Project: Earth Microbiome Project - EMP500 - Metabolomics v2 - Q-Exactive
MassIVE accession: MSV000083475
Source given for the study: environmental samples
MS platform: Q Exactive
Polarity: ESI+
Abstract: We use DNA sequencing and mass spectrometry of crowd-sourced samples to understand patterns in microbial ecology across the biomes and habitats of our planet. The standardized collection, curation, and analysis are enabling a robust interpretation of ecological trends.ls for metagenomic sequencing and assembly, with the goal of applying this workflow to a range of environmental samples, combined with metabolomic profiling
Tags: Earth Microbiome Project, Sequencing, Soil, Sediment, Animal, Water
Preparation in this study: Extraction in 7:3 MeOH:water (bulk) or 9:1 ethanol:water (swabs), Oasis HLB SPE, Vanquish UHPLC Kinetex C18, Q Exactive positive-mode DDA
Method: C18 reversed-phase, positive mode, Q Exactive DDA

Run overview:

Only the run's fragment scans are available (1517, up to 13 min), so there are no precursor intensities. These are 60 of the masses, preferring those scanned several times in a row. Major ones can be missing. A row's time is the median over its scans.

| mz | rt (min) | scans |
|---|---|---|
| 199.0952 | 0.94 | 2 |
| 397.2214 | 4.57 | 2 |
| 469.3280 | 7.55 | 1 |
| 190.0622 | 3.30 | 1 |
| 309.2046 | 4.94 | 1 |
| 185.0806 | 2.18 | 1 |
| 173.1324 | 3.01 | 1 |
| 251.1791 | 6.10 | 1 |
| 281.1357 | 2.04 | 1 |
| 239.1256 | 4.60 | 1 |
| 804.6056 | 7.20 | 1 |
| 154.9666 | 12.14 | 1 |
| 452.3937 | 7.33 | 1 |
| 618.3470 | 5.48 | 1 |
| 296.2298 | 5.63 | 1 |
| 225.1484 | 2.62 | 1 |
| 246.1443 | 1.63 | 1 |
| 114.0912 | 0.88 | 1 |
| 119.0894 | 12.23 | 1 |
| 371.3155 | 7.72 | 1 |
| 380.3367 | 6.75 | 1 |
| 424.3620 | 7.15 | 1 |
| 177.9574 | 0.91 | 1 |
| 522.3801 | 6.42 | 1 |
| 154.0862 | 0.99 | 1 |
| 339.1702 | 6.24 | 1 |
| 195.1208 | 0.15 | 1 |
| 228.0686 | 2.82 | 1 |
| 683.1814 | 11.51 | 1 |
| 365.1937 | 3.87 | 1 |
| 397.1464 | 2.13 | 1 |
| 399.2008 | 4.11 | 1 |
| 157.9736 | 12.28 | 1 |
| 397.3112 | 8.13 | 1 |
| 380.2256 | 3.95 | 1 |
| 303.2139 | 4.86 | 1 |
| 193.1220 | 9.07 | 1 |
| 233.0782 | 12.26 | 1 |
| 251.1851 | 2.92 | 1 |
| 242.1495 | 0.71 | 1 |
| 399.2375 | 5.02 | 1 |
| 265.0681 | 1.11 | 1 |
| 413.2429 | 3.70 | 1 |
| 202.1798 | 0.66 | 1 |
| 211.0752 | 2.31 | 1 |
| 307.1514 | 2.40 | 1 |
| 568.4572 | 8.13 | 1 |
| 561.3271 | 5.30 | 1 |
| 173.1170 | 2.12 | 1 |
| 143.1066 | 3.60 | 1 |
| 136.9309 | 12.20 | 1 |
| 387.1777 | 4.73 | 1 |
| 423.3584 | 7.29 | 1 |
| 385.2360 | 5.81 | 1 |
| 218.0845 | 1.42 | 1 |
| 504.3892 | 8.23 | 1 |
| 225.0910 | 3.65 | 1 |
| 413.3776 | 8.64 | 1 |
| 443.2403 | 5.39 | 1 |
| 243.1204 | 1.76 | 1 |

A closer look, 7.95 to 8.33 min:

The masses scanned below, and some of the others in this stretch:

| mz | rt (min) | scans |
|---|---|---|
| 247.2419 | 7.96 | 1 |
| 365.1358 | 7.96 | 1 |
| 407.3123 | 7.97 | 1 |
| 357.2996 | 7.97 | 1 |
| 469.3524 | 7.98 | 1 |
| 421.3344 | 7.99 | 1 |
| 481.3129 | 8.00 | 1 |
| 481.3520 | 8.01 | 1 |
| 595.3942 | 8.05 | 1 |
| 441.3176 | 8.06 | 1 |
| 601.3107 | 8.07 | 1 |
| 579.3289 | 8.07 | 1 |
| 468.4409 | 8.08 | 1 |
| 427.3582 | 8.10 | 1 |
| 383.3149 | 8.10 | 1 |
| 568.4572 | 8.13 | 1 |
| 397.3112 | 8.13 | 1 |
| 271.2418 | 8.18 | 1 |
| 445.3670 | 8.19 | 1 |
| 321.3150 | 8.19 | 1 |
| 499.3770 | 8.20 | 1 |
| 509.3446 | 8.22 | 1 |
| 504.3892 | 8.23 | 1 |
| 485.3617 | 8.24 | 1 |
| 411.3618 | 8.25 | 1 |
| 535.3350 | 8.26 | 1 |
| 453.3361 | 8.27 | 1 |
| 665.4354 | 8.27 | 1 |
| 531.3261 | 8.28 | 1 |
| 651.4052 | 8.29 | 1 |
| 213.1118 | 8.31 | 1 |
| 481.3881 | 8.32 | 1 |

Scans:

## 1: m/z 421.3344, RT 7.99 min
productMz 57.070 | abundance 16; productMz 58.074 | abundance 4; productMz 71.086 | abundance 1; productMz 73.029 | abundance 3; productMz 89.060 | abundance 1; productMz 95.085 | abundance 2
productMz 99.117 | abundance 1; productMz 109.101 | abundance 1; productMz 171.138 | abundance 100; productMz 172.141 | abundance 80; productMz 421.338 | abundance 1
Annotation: [M+NH4]+ of C22H42O6; best candidate, uncertain: Triethylene glycol bis(2-ethylhexanoate), CCCCC(CC)C(=O)OCCOCCOCCOC(=O)C(CC)CCCC. The selected precursor is its M+1 isotope peak. Confidence 0.58.

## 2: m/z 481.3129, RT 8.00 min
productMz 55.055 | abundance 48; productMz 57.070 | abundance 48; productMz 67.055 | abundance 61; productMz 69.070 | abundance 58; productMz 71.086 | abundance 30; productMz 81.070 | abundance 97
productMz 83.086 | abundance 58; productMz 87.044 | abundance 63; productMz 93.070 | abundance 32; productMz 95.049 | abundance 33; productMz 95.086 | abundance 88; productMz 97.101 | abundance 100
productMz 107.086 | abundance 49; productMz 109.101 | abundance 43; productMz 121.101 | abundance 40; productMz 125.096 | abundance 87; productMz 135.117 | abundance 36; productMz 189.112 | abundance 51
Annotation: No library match. Ranked ion formulas (unconfirmed): C25H46NaO7+, score 0.19. Low-mass fragments fit 135.117 C10H15+, 125.096 C8H13O+, 121.101 C9H13+, 109.101 C8H13+, 107.086 C8H11+, 97.101 C7H13+, 95.086 C7H11+, 95.049 C6H7O+, 93.070 C7H9+, 87.044 C4H7O2+, 83.086 C6H11+, 81.070 C6H9+, 71.086 C5H11+, 69.070 C5H9+, 67.055 C5H7+, 57.070 C4H9+.

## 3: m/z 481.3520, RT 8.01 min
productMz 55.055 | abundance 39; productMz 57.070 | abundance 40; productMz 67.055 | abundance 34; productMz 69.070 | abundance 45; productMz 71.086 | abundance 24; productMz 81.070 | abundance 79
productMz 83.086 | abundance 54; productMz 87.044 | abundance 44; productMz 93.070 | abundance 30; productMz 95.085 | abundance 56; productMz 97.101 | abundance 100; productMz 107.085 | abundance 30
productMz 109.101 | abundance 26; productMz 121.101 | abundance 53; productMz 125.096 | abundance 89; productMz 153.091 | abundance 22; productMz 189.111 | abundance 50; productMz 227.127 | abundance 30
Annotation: Tentative composition C28H49O6+. Confidence 0.81.
Assigned peaks:
- m/z 55.055 C4H7+
- m/z 57.070 C4H9+
- m/z 67.055 C5H7+
- m/z 69.070 C5H9+
- m/z 71.086 C5H11+
- m/z 81.070 C6H9+
- m/z 83.086 C6H11+
- m/z 87.044 C4H7O2+
- m/z 93.070 C7H9+
- m/z 95.085 C7H11+
- m/z 97.101 C7H13+
- m/z 107.085 C8H11+
- m/z 109.101 C8H13+
- m/z 121.101 C9H13+
- m/z 125.096 C8H13O+
- m/z 153.091 C9H13O2+
- m/z 189.111 C9H17O4+
- m/z 227.127 C12H19O4+

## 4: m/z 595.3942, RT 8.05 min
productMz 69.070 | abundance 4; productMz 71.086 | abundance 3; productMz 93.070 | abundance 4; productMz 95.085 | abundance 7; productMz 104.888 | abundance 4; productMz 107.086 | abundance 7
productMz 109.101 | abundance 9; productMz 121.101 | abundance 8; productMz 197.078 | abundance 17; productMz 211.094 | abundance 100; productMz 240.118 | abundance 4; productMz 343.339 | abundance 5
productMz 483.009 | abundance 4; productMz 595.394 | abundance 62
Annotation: Tentative composition C32H55N2O8+. This ion alone may not settle the call.

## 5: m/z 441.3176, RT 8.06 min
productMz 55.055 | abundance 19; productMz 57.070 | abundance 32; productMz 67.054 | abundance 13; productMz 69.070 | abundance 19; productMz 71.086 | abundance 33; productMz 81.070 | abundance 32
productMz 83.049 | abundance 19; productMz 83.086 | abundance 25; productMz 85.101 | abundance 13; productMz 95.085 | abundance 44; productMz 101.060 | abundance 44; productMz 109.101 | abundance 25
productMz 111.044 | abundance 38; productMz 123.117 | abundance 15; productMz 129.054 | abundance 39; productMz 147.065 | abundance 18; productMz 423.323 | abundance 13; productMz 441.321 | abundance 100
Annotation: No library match. No formula scored well. Low-mass fragments fit 147.065 C6H11O4+, 129.054 C6H9O3+, 123.117 C9H15+, 111.044 C6H7O2+, 109.101 C8H13+, 101.060 C5H9O2+, 95.085 C7H11+, 85.101 C6H13+, 83.086 C6H11+, 83.049 C5H7O+, 81.070 C6H9+, 71.086 C5H11+, 69.070 C5H9+, 67.054 C5H7+.

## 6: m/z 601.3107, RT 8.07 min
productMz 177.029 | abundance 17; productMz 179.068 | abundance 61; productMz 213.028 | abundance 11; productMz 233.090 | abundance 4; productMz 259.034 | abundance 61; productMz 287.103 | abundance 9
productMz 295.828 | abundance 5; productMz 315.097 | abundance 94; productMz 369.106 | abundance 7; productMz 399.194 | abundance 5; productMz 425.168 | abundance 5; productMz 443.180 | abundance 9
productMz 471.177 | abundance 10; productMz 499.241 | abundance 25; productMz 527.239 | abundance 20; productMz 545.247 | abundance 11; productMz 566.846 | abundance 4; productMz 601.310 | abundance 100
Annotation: Ion C28H51NaO10P+, likely [M+Na]+ of C28H51O10P; structure open. A better scan would help confirm this. Confidence 0.79.
Assigned peaks:
- m/z 177.029 C4H11NaO4P+
- m/z 179.068 C8H12NaO3+
- m/z 213.028 C7H11NaO4P+
- m/z 233.090 C8H19NaO4P+
- m/z 259.034 C8H13NaO6P+
- m/z 315.097 C12H21NaO6P+
- m/z 369.106 C15H23NaO7P+
- m/z 399.194 C20H32O6P+
- m/z 425.168 C19H31NaO7P+
- m/z 443.180 C19H33NaO8P+
- m/z 499.241 C23H41NaO8P+
- m/z 527.239 C24H41NaO9P+ loss of C4H10O
- m/z 545.247 C24H43NaO10P+ loss of C4H8
- m/z 601.310 precursor

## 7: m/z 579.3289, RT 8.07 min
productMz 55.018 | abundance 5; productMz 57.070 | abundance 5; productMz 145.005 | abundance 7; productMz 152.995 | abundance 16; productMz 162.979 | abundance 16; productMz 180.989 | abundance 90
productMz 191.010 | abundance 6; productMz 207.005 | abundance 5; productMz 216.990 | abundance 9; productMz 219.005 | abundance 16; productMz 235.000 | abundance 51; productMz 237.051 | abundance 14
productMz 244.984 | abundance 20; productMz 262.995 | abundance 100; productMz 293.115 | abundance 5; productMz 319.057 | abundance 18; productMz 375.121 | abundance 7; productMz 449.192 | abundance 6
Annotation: Appears at about the same time as scan 6, and the two masses fit one molecule, C28H51O10P, as [M+Na]+ there and [M+H]+ here. That would make the ion C28H52O10P+.
Assigned peaks:
- m/z 55.018 C3H3O+
- m/z 57.070 C4H9+
- m/z 145.005 C5H6O3P+
- m/z 152.995 C3H6O5P+
- m/z 162.979 C4H4O5P+
- m/z 180.989 C4H6O6P+
- m/z 191.010 C6H8O5P+
- m/z 207.005 C6H8O6P+
- m/z 216.990 C7H6O6P+
- m/z 219.005 C7H8O6P+
- m/z 235.000 C7H8O7P+
- m/z 237.051 C8H14O6P+
- m/z 244.984 C8H6O7P+
- m/z 262.995 C8H8O8P+
- m/z 293.115 C12H22O6P+
- m/z 449.192 C20H34O9P+

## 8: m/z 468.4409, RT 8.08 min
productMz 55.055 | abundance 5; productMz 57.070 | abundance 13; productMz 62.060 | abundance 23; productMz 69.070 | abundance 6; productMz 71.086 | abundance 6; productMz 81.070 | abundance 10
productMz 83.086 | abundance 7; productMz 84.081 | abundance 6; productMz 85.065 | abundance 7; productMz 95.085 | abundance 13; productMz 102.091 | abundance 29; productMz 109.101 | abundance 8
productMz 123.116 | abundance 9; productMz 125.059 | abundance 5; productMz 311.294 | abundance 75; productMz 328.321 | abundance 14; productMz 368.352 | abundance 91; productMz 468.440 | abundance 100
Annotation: Likely CCCCCCCCCCCCCCCCCC(=O)OCCN1C(C)(C)CC(O)CC1(C)C or a close isomer (C29H57NO3, [M+H]+). Confidence 0.71. Likely class: Fatty Acyls.
Assigned peaks:
- m/z 55.055 C4H7+
- m/z 57.070 C4H9+
- m/z 62.060 C2H8NO+
- m/z 69.070 C5H9+
- m/z 71.086 C5H11+
- m/z 81.070 C6H9+
- m/z 83.086 C6H11+
- m/z 84.081 C5H10N+
- m/z 85.065 C5H9O+
- m/z 95.085 C7H11+
- m/z 102.091 C5H12NO+
- m/z 109.101 C8H13+
- m/z 123.116 C9H15+
- m/z 125.059 C7H9O2+
- m/z 311.294 C20H39O2+
- m/z 328.321 C20H42NO2+
- m/z 368.352 C23H46NO2+
- m/z 468.440 precursor

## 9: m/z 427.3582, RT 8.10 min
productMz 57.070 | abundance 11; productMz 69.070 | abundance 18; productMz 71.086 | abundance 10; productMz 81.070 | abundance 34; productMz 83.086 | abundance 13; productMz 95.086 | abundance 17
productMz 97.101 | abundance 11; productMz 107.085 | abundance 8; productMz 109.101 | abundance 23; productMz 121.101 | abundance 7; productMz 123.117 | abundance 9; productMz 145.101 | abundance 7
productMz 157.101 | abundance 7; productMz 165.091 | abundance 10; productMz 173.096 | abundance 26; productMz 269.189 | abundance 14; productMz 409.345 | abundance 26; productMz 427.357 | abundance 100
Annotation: Composition C29H47O2+; not identified further. A better scan would help confirm this. Confidence 0.95.
Assigned peaks:
- m/z 57.070 C4H9+
- m/z 69.070 C5H9+
- m/z 71.086 C5H11+
- m/z 81.070 C6H9+
- m/z 83.086 C6H11+
- m/z 95.086 C7H11+
- m/z 97.101 C7H13+
- m/z 107.085 C8H11+
- m/z 109.101 C8H13+
- m/z 121.101 C9H13+
- m/z 123.117 C9H15+
- m/z 145.101 C11H13+
- m/z 157.101 C12H13+
- m/z 165.091 C10H13O2+
- m/z 173.096 C12H13O+
- m/z 269.189 C19H25O+
- m/z 409.345 C29H45O+ loss of H2O
- m/z 427.357 precursor

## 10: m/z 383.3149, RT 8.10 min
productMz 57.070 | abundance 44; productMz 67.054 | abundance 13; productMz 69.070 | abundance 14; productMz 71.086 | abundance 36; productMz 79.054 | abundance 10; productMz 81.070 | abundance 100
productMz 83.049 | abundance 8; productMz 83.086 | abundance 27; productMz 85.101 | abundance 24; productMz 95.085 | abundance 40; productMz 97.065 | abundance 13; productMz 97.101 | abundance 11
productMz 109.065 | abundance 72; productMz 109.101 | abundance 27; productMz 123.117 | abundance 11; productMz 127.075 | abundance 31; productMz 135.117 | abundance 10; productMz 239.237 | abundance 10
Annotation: Tentative composition C23H43O4+. Confidence 0.72.
Assigned peaks:
- m/z 57.070 C4H9+
- m/z 67.054 C5H7+
- m/z 69.070 C5H9+
- m/z 71.086 C5H11+
- m/z 79.054 C6H7+
- m/z 81.070 C6H9+
- m/z 83.049 C5H7O+
- m/z 83.086 C6H11+
- m/z 85.101 C6H13+
- m/z 95.085 C7H11+
- m/z 97.065 C6H9O+
- m/z 97.101 C7H13+
- m/z 109.065 C7H9O+
- m/z 109.101 C8H13+
- m/z 123.117 C9H15+
- m/z 127.075 C7H11O2+
- m/z 135.117 C10H15+
- m/z 239.237 C16H31O+

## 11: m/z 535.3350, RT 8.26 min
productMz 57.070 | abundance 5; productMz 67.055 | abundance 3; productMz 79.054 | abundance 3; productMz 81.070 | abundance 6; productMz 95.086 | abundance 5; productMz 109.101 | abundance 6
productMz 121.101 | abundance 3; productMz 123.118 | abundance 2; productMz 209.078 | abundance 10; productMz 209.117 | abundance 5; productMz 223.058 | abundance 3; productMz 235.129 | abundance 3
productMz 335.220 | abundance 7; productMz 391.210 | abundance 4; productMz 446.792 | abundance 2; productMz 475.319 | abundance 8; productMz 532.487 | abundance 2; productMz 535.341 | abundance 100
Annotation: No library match. No formula scored well. Low-mass fragments fit 121.101 C9H13+, 109.101 C8H13+, 95.086 C7H11+, 81.070 C6H9+, 79.054 C6H7+.

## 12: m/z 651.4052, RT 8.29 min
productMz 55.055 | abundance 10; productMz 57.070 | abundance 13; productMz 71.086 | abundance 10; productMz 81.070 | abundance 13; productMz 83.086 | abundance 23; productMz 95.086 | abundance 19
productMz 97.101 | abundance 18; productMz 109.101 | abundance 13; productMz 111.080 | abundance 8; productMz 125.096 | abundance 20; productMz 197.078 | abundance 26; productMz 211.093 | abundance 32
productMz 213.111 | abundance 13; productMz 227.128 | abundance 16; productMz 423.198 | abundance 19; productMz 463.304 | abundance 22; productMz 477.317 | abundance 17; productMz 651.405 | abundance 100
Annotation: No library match. No formula scored well. Low-mass fragments fit 125.096 C8H13O+, 111.080 C7H11O+, 109.101 C8H13+, 97.101 C7H13+, 95.086 C7H11+, 83.086 C6H11+, 81.070 C6H9+.

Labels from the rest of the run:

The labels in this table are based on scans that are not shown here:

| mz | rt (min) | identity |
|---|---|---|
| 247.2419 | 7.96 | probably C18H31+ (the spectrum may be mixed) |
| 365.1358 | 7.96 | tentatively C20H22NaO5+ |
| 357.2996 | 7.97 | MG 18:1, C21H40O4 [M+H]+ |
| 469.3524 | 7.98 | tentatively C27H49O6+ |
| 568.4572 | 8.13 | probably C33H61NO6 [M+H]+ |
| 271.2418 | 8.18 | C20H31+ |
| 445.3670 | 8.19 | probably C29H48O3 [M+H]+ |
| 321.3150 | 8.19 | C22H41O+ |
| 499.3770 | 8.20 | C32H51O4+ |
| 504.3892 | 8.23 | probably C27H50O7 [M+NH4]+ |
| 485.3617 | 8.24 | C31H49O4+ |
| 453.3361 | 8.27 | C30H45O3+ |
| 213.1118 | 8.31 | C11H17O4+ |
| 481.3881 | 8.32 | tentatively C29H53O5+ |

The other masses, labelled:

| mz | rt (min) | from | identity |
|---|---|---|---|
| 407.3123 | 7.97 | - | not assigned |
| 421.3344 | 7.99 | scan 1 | perhaps an isotope peak of C22H46NO6+ |
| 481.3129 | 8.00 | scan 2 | not assigned |
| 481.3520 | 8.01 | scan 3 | tentatively C28H49O6+ |
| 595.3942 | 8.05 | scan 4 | tentatively C32H55N2O8+ |
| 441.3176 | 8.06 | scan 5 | not assigned |
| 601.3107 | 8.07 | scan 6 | probably C28H51O10P [M+Na]+ |
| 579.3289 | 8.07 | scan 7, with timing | probably [M+H]+ of the molecule that gives 601.3107 (C28H51O10P) |
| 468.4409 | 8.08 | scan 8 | likely CCCCCCCCCCCCCCCCCC(=O)OCCN1C(C)(C)CC(O)CC1(C)C or an isomer, C29H57NO3 [M+H]+, usually a lab contaminant |
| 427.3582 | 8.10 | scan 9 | probably C29H47O2+ |
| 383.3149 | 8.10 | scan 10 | tentatively C23H43O4+ |
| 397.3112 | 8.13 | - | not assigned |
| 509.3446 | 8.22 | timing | probably [M+Na]+ of the molecule that gives 504.3892 (C27H50O7) |
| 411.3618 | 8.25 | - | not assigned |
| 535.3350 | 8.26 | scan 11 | not assigned |
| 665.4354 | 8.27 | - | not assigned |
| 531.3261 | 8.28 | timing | probably [M+2Na-H]+ of the molecule that gives 504.3892 (C27H50O7) |
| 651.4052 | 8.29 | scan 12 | not assigned |

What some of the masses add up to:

- At 8.07 min, 2 masses probably come from one molecule, C28H51O10P: 601.3107 [M+Na]+ and 579.3289 [M+H]+.
- At 8.23 min, 3 masses probably come from one molecule, C27H50O7: 504.3892 [M+NH4]+, 509.3446 [M+Na]+ and 531.3261 [M+2Na-H]+.